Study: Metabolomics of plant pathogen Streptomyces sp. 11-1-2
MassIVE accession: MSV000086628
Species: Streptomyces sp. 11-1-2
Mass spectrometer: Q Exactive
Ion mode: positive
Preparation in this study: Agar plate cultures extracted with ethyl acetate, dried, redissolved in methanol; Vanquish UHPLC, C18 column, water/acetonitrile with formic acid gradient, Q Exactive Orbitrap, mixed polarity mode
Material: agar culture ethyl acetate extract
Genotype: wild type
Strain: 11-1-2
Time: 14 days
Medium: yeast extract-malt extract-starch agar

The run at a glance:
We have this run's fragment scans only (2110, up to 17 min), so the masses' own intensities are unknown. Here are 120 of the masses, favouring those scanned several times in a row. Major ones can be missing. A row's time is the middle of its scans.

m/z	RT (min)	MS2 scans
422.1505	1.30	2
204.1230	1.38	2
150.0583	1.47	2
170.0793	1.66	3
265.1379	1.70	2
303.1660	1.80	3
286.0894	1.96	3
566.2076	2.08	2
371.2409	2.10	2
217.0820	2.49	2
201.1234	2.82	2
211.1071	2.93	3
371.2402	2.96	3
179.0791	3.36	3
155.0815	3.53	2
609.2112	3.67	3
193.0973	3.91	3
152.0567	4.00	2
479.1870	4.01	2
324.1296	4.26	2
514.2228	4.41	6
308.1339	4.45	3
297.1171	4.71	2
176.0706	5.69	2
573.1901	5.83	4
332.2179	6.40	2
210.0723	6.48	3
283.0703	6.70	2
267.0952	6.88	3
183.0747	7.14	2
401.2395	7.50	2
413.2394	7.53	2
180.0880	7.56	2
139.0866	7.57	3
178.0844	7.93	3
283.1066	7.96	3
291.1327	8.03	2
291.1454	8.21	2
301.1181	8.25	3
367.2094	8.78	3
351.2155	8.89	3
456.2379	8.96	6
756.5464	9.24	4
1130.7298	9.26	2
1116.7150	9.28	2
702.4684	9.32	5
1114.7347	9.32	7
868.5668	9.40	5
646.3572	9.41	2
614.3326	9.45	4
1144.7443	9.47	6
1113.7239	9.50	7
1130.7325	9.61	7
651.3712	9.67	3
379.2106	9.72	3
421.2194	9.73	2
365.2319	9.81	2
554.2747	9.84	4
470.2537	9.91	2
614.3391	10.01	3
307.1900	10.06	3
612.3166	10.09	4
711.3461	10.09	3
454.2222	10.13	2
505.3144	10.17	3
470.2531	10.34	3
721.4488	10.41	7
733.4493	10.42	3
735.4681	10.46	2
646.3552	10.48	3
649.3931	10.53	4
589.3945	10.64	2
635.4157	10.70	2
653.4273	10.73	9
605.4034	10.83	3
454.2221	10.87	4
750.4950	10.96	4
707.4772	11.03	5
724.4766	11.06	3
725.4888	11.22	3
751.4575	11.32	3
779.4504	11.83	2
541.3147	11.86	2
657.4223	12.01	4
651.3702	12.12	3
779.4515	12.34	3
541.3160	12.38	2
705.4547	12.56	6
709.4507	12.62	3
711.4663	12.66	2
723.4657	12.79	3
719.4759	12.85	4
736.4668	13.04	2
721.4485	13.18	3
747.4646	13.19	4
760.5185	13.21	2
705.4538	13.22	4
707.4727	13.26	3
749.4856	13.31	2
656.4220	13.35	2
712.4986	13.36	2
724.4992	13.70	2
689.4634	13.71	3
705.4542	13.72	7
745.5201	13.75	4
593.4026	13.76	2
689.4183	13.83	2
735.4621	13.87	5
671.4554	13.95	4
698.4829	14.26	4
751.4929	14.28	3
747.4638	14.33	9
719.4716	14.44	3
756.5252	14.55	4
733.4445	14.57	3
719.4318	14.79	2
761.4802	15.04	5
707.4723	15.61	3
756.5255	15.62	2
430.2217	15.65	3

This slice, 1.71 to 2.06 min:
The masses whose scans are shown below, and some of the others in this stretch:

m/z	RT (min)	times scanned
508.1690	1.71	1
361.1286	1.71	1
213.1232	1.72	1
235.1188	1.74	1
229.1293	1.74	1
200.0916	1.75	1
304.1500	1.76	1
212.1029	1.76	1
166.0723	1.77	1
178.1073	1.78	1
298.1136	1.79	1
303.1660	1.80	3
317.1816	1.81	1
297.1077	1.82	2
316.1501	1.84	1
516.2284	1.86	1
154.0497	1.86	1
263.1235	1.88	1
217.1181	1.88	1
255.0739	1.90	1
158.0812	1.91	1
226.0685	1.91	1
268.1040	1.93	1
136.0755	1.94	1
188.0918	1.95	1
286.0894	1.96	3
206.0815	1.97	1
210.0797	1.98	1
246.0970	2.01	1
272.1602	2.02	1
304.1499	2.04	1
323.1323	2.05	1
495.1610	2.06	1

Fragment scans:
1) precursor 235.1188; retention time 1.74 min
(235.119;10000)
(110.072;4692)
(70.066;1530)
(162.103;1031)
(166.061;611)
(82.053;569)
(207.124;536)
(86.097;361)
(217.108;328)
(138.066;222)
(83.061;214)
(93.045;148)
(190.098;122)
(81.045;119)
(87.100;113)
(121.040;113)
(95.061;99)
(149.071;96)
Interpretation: Composition C11H15N4O2+; not identified further. Class: Carboxylic acids and derivatives.
Fragment ions:
- m/z 70.066 C4H8N+
- m/z 83.061 C4H7N2+
- m/z 86.097 C5H12N+
- m/z 110.072 C5H8N3+
- m/z 138.066 C6H8N3O+ loss of C5H7NO
- m/z 162.103 C9H12N3+ loss of C2H3NO2
- m/z 166.061 C7H8N3O2+ loss of C4H7N
- m/z 207.124 C10H15N4O+ loss of CO
- m/z 217.108 C11H13N4O+ loss of H2O
- m/z 235.119 precursor

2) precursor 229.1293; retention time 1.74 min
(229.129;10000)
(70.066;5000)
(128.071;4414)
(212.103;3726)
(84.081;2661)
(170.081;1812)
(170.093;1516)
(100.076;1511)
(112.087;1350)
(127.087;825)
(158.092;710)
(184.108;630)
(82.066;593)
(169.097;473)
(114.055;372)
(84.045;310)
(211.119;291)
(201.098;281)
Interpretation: Ion C9H17N4O3+, likely [M+H]+ of C9H16N4O3; structure open. Class: Carboxylic acids and derivatives.
Fragment ions:
- m/z 70.066 C4H8N+
- m/z 82.066 C5H8N+
- m/z 84.045 C4H6NO+
- m/z 84.081 C5H10N+
- m/z 100.076 C5H10NO+
- m/z 112.087 C5H10N3+
- m/z 114.055 C5H8NO2+
- m/z 127.087 C6H11N2O+
- m/z 128.071 C6H10NO2+
- m/z 158.092 C6H12N3O2+ loss of C3H5NO
- m/z 169.097 C8H13N2O2+ loss of CH4N2O
- m/z 170.081 C8H12NO3+ loss of CH5N3
- m/z 170.093 C7H12N3O2+ loss of C2H5NO
- m/z 184.108 C8H14N3O2+ loss of CH3NO
- m/z 201.098 C7H13N4O3+ loss of C2H4
- m/z 211.119 C9H15N4O2+ loss of H2O
- m/z 212.103 C9H14N3O3+ loss of NH3
- m/z 229.129 precursor

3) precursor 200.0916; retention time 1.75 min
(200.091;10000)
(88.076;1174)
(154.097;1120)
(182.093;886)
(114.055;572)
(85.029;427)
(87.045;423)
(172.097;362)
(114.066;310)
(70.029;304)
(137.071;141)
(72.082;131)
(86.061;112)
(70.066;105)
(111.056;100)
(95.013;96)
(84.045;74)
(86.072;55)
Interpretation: Ion formula probably C9H14NO4+. This ion alone may not settle the call.
Fragment ions:
- m/z 70.029 C3H4NO+
- m/z 70.066 C4H8N+
- m/z 72.082 C4H10N+
- m/z 84.045 C4H6NO+
- m/z 85.029 C4H5O2+
- m/z 86.061 C4H8NO+
- m/z 87.045 C4H7O2+
- m/z 88.076 C4H10NO+
- m/z 95.013 C5H3O2+
- m/z 114.055 C5H8NO2+ loss of C4H6O2
- m/z 172.097 C8H14NO3+ loss of CO
- m/z 200.091 precursor

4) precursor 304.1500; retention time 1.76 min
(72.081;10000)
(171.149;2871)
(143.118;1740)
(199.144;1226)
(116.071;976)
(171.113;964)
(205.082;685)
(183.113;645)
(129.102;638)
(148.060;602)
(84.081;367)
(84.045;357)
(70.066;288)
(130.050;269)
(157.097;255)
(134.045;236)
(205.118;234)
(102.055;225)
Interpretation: Ion C12H22N3O6+, likely [M+H]+ of C12H21N3O6; structure open.
Fragment ions:
- m/z 72.081 C4H10N+
- m/z 116.071 C5H10NO2+
- m/z 129.102 C6H13N2O+
- m/z 143.118 C7H15N2O+
- m/z 148.060 C5H10NO4+
- m/z 171.113 C8H15N2O2+
- m/z 171.149 C9H19N2O+
- m/z 183.113 C9H15N2O2+
- m/z 199.144 C10H19N2O2+
- m/z 205.082 C7H13N2O5+ loss of C5H9NO

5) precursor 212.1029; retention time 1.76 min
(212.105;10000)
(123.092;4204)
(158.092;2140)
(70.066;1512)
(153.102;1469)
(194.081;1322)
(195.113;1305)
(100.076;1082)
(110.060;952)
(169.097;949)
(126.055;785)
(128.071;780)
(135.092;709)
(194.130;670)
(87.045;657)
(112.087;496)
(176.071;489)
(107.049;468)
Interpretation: Elutes with scan 2, and the two masses fit one molecule, C9H16N4O3, as [M+H]+ there and [M+H-NH3]+ here. Without that clue: Neutral losses: HNCO to 169.097. Fragments with one fitting formula: 169.097 C8H13N2O2+, 158.092 C6H12N3O2+, 153.102 C8H13N2O+, 135.092 C8H11N2+, 128.071 C6H10NO2+, 126.055 C6H8NO2+, 123.092 C7H11N2+, 112.087 C5H10N3+, 110.060 C6H8NO+, 107.049 C7H7O+, 100.076 C5H10NO+, 87.045 C4H7O2+.

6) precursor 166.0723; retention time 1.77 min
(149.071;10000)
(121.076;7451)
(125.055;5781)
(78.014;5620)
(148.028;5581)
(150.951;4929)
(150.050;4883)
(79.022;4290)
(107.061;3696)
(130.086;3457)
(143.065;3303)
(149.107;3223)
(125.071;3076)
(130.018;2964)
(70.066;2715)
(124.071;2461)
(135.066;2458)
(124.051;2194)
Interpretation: Ion formula probably C6H8N5O+. This spectrum alone may not be enough to confirm it. Much of the strong signal is not assigned to this ion.

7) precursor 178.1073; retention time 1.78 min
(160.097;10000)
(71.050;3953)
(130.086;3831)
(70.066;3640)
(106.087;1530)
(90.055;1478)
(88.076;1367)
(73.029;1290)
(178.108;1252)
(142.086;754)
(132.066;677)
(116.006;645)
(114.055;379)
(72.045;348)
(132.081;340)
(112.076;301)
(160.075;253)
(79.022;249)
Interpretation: Ion C7H16NO4+, likely [M+H]+ of C7H15NO4; structure open.
Fragment ions:
- m/z 70.066 C4H8N+
- m/z 71.050 C4H7O+
- m/z 73.029 C3H5O2+
- m/z 88.076 C4H10NO+ loss of C3H6O3
- m/z 90.055 C3H8NO2+ loss of C4H8O2
- m/z 106.087 C4H12NO2+ loss of C3H4O2
- m/z 130.086 C6H12NO2+ loss of CH4O2
- m/z 132.066 C5H10NO3+ loss of C2H6O
- m/z 142.086 C7H12NO2+ loss of 2 H2O
- m/z 160.097 C7H14NO3+ loss of H2O
- m/z 178.108 precursor

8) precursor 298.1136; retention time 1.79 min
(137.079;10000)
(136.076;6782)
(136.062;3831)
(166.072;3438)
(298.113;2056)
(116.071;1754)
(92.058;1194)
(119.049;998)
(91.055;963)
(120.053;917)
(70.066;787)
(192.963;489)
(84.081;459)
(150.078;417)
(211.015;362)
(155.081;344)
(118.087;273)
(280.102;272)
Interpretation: Neutral losses: C5H8O4 to 166.072, C6H10O5 to 136.062. Candidate ion formulas, none certain: C11H16N5O5+ 0.69. If right, neutral C11H15N5O5, [M+H]+. Under C11H16N5O5+: fragment formulas: 166.072 C6H8N5O+, 150.078 C6H8N5+, 136.076 C8H10NO+, 136.062 C5H6N5+, 119.049 C8H7O+, 116.071 C5H10NO2+, 91.055 C7H7+, 84.081 C5H10N+, 70.066 C4H8N+.

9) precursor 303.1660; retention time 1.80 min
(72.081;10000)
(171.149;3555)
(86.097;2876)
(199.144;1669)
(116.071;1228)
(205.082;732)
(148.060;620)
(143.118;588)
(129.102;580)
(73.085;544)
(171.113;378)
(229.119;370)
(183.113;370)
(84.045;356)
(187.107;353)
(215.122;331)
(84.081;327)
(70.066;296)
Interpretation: Ion C12H23N4O5+, likely [M+H]+ of C12H22N4O5; structure open.
Fragment ions:
- m/z 72.081 C4H10N+
- m/z 86.097 C5H12N+
- m/z 116.071 C5H10NO2+
- m/z 129.102 C6H13N2O+
- m/z 143.118 C7H15N2O+
- m/z 148.060 C5H10NO4+
- m/z 171.149 C9H19N2O+
- m/z 199.144 C10H19N2O2+
- m/z 205.082 C7H13N2O5+ loss of C5H10N2

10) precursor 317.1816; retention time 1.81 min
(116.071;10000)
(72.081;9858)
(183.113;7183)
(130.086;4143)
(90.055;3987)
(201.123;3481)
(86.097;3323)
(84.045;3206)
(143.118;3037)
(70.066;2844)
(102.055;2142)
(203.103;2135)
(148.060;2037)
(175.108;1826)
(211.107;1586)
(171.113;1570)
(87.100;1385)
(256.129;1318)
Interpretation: Ion C13H25N4O5+, likely [M+H]+ of C13H24N4O5; structure open.
Fragment ions:
- m/z 70.066 C4H8N+
- m/z 72.081 C4H10N+
- m/z 84.045 C4H6NO+
- m/z 86.097 C5H12N+
- m/z 90.055 C3H8NO2+
- m/z 102.055 C4H8NO2+
- m/z 116.071 C5H10NO2+
- m/z 130.086 C6H12NO2+
- m/z 143.118 C7H15N2O+
- m/z 148.060 C5H10NO4+
- m/z 171.113 C8H15N2O2+
- m/z 175.108 C7H15N2O3+
- m/z 183.113 C9H15N2O2+
- m/z 201.123 C9H17N2O3+
- m/z 203.103 C8H15N2O4+
- m/z 211.107 C10H15N2O3+
- m/z 256.129 C11H18N3O4+ loss of C2H7NO

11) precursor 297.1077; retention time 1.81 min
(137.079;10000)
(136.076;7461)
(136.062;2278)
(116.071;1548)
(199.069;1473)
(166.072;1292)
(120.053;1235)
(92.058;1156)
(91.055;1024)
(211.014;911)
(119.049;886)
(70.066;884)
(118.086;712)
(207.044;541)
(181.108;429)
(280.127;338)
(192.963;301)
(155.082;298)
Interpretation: Ion formula probably C13H17N2O6+.

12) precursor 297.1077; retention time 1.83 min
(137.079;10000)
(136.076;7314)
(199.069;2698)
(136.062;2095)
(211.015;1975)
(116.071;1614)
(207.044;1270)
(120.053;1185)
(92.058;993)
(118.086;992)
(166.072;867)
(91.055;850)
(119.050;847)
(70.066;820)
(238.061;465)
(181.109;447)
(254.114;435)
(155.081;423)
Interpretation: Ion formula probably C13H17N2O6+. Much of the strong signal is not assigned to this ion.

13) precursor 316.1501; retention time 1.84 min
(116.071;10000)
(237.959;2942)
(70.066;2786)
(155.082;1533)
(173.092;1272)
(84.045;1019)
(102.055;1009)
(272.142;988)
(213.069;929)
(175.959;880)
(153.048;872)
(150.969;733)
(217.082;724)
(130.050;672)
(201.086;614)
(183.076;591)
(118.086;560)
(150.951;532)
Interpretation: Ion C13H22N3O6+, likely [M+H]+ of C13H21N3O6; structure open.
Fragment ions:
- m/z 70.066 C4H8N+
- m/z 84.045 C4H6NO+
- m/z 102.055 C4H8NO2+
- m/z 116.071 C5H10NO2+
- m/z 118.086 C5H12NO2+
- m/z 130.050 C5H8NO3+
- m/z 155.082 C7H11N2O2+
- m/z 173.092 C7H13N2O3+
- m/z 183.076 C8H11N2O3+
- m/z 201.086 C8H13N2O4+
- m/z 217.082 C8H13N2O5+ loss of C5H9NO
Structure candidates for C13H21N3O6 [M+H]+, most likely first:
- Glu-Ala-Pro, CC(NC(=O)C(N)CCC(=O)O)C(=O)N1CCCC1C(=O)O, p=0.48
- something else, p=0.52

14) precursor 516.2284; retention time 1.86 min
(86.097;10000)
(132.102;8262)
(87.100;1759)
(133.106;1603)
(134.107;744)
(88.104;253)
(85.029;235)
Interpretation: Fragments with one fitting formula: 132.102 C6H14NO2+, 86.097 C5H12N+. Often a marker: 86.097 (leucine or isoleucine immonium); isomers are possible. Candidate ion formulas, none certain: C20H38NO14+ 0.56.

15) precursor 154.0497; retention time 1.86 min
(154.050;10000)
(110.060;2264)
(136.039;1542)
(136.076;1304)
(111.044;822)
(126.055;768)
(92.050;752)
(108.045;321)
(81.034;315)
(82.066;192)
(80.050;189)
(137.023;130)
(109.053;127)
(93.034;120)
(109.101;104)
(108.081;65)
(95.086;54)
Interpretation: Tentatively 3-amino-5-hydroxybenzoic acid, Nc1cc(O)cc(C(=O)O)c1 or a related isomer (C7H7NO3, [M+H]+). Class: Benzene and substituted derivatives.
Fragment ions:
- m/z 80.050 C5H6N+ loss of C2H2O3
- m/z 81.034 C5H5O+ loss of C2H3NO2
- m/z 82.066 C5H8N+ loss of C2O3
- m/z 92.050 C6H6N+ loss of CH2O3
- m/z 93.034 C6H5O+ loss of CH3NO2
- m/z 108.045 C6H6NO+ loss of CH2O2
- m/z 110.060 C6H8NO+ loss of CO2
- m/z 111.044 C6H7O2+ loss of HNCO
- m/z 126.055 C6H8NO2+ loss of CO
- m/z 136.039 C7H6NO2+ loss of H2O
- m/z 137.023 C7H5O3+ loss of NH3
- m/z 154.050 precursor
Structure candidates for C7H7NO3 [M+H]+, most likely first:
- 3-amino-5-hydroxybenzoic acid, Nc1cc(O)cc(C(=O)O)c1, p=0.16
- 3-amino-4-hydroxybenzoic acid, Nc1cc(C(=O)O)ccc1O, p=0.10
- 4-Amino-3-hydroxybenzoic acid, Nc1ccc(C(=O)O)cc1O, p=0.06
- 5-Aminosalicylic acid, Nc1ccc(O)c(C(=O)O)c1, p=0.03
- something else, p=0.65

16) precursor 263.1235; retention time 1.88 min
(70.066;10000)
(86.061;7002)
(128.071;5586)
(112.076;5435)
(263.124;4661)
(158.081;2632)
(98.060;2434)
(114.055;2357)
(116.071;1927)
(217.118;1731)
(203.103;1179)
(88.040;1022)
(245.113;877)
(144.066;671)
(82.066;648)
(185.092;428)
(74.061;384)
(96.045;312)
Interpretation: Ion C10H19N2O6+, likely [M+H]+ of C10H18N2O6; structure open.
Fragment ions:
- m/z 70.066 C4H8N+
- m/z 82.066 C5H8N+
- m/z 86.061 C4H8NO+
- m/z 88.040 C3H6NO2+
- m/z 98.060 C5H8NO+
- m/z 112.076 C6H10NO+
- m/z 114.055 C5H8NO2+
- m/z 116.071 C5H10NO2+
- m/z 128.071 C6H10NO2+
- m/z 144.066 C6H10NO3+
- m/z 158.081 C7H12NO3+
- m/z 185.092 C8H13N2O3+ loss of C2H6O3
- m/z 203.103 C8H15N2O4+ loss of C2H4O2
- m/z 217.118 C9H17N2O4+ loss of CH2O2
- m/z 245.113 C10H17N2O5+ loss of H2O
- m/z 263.124 precursor

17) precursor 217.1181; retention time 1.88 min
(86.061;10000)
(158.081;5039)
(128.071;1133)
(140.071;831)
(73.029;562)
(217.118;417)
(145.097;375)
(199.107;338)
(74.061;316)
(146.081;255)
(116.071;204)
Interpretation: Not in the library, but it fragments like a known compound (CC(O)CNC(CC(N)=O)C(=O)O) offset by +26.0157 = +C2H2. That gives C9H16N2O4 ([M+H]+). The link is tentative.
Fragment ions:
- m/z 86.061 C4H8NO+
- m/z 128.071 C6H10NO2+ loss of C3H7NO2
- m/z 140.071 C7H10NO2+ loss of C2H7NO2
- m/z 145.097 C6H13N2O2+ loss of C3H4O2
- m/z 146.081 C6H12NO3+ loss of C3H5NO
- m/z 158.081 C7H12NO3+ loss of C2H5NO
- m/z 199.107 C9H15N2O3+ loss of H2O
- m/z 217.118 precursor

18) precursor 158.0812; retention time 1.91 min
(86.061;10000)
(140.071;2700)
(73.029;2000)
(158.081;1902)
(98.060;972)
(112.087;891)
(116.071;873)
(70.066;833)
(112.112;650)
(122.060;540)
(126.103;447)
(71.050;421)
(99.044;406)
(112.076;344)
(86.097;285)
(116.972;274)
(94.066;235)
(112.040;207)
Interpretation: Composition C7H12NO3+; not identified further. Possibly formed in the source.
Fragment ions:
- m/z 70.066 C4H8N+ loss of C3H4O3
- m/z 71.050 C4H7O+ loss of C3H5NO2
- m/z 73.029 C3H5O2+ loss of C4H7NO
- m/z 86.061 C4H8NO+ loss of C3H4O2
- m/z 98.060 C5H8NO+ loss of C2H4O2
- m/z 99.044 C5H7O2+ loss of C2H5NO
- m/z 116.071 C5H10NO2+ loss of C2H2O
- m/z 122.060 C7H8NO+ loss of 2 H2O
- m/z 140.071 C7H10NO2+ loss of H2O
- m/z 158.081 precursor

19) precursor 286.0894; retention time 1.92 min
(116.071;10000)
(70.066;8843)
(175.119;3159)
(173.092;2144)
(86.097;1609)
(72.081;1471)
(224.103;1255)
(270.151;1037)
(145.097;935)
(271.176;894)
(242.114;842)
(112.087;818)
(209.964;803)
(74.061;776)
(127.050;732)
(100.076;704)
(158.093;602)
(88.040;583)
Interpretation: Ion C10H17NNaO7+, likely [M+Na]+ of C10H17NO7; structure open. Class: Organooxygen compounds. This ion alone may not settle the call.
Fragment ions:
- m/z 70.066 C4H8N+
- m/z 72.081 C4H10N+
- m/z 74.061 C3H8NO+
- m/z 86.097 C5H12N+
- m/z 88.040 C3H6NO2+
- m/z 100.076 C5H10NO+
- m/z 116.071 C5H10NO2+

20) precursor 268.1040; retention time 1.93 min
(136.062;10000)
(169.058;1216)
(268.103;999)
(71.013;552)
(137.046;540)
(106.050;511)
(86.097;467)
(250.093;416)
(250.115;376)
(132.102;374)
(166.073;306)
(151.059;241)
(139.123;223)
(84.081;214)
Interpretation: Ion C10H14N5O4+, likely [M+H]+ of C10H13N5O4; structure open.
Fragment ions:
- m/z 71.013 C3H3O2+
- m/z 106.050 C3H8NO3+
- m/z 136.062 C5H6N5+
- m/z 137.046 C5H5N4O+
- m/z 250.093 C10H12N5O3+ loss of H2O
- m/z 268.103 precursor

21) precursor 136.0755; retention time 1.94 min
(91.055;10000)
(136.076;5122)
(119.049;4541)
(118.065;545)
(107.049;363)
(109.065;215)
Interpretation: Composition C8H10NO+; not identified further.
Fragment ions:
- m/z 91.055 C7H7+ loss of CH3NO
- m/z 118.065 C8H8N+ loss of H2O
- m/z 119.049 C8H7O+ loss of NH3
- m/z 136.076 precursor

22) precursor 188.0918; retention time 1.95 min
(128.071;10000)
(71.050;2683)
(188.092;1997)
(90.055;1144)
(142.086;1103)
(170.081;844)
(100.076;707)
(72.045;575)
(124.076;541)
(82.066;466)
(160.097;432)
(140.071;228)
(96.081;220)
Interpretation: Ion C8H14NO4+, likely [M+H]+ of C8H13NO4; structure open.
Fragment ions:
- m/z 71.050 C4H7O+
- m/z 72.045 C3H6NO+
- m/z 82.066 C5H8N+
- m/z 90.055 C3H8NO2+ loss of C5H6O2
- m/z 100.076 C5H10NO+ loss of C3H4O3
- m/z 124.076 C7H10NO+ loss of CH2O2 + H2O
- m/z 128.071 C6H10NO2+ loss of C2H4O2
- m/z 142.086 C7H12NO2+ loss of CH2O2
- m/z 160.097 C7H14NO3+ loss of CO
- m/z 170.081 C8H12NO3+ loss of H2O
- m/z 188.092 precursor

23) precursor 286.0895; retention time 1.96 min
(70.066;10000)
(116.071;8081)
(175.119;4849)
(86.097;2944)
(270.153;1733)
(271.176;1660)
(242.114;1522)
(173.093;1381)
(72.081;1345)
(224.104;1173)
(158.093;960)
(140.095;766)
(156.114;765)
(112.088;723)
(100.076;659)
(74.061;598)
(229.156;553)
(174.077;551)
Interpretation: Ion C10H17NNaO7+, likely [M+Na]+ of C10H17NO7; structure open. Class: Organooxygen compounds. This ion alone may not settle the call.
Fragment ions:
- m/z 70.066 C4H8N+
- m/z 72.081 C4H10N+
- m/z 74.061 C3H8NO+
- m/z 86.097 C5H12N+
- m/z 100.076 C5H10NO+
- m/z 116.071 C5H10NO2+
- m/z 174.077 C7H12NO4+

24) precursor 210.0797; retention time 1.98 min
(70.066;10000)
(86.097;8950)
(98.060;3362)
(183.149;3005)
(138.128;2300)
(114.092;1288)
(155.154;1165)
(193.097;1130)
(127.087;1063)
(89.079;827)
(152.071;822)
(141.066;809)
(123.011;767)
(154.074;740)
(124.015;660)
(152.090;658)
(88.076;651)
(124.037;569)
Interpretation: Ion formula probably C7H16NO4S+.
Fragment ions:
- m/z 70.066 C4H8N+
- m/z 86.097 C5H12N+
- m/z 88.076 C4H10NO+
- m/z 98.060 C5H8NO+
- m/z 114.092 C6H12NO+ loss of CH4O3S
- m/z 123.011 C3H7O3S+ loss of C4H9NO
Structure candidates for C7H15NO4S [M+H]+, most likely first:
- 3[N-Morpholino]propane sulfonic acid, O=S(=O)(O)CCCN1CCOCC1, p=0.18
- something else, p=0.82

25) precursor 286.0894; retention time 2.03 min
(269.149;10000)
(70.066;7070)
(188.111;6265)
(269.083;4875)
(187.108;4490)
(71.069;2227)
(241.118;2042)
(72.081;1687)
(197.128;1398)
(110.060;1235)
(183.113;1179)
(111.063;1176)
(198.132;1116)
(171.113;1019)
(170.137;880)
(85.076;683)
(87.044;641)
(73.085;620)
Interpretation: Composition C10H17NNaO7+; not identified further. This ion alone may not settle the call. Much of the strong signal is not assigned to this ion.

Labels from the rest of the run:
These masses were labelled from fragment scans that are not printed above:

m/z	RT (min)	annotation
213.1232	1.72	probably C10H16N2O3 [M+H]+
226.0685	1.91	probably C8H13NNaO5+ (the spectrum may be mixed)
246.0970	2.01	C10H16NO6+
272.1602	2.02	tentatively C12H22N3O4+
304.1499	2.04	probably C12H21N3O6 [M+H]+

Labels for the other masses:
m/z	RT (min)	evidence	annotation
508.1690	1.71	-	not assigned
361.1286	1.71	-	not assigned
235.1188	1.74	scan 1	C11H15N4O2+
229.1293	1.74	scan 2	probably C9H16N4O3 [M+H]+
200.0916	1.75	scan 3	tentatively C9H14NO4+
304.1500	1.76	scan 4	probably C12H21N3O6 [M+H]+
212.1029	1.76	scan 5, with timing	probably [M+H-NH3]+ of the molecule that gives 229.1293 (C9H16N4O3)
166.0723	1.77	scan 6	tentatively C6H8N5O+ (the spectrum may be mixed)
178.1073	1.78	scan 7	probably C7H15NO4 [M+H]+
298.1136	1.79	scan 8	not assigned
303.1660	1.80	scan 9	probably C12H22N4O5 [M+H]+
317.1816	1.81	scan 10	probably C13H24N4O5 [M+H]+
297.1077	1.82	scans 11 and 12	tentatively C13H17N2O6+
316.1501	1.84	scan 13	probably C13H21N3O6 [M+H]+
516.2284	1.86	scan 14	not assigned
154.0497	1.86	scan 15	tentatively 3-amino-5-hydroxybenzoic acid or an isomer, C7H7NO3 [M+H]+
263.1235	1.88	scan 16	probably C10H18N2O6 [M+H]+
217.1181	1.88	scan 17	probably C9H16N2O4 [M+H]+
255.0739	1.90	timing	probably [M+K]+ of the molecule that gives 217.1181 (C9H16N2O4)
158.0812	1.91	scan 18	C7H12NO3+
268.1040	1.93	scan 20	probably C10H13N5O4 [M+H]+
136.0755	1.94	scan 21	C8H10NO+
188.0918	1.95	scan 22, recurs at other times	probably C8H13NO4 [M+H]+ (perhaps background, or a peak's tail)
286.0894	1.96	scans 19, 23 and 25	probably C10H17NO7 [M+Na]+
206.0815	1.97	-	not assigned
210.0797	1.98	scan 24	tentatively C7H16NO4S+
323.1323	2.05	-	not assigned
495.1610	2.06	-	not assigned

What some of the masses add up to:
- At 1.74 min, 2 masses probably come from one molecule, C9H16N4O3: 229.1293 [M+H]+ and 212.1029 [M+H-NH3]+.
- At 1.88 min, 2 masses probably come from one molecule, C9H16N2O4: 217.1181 [M+H]+ and 255.0739 [M+K]+.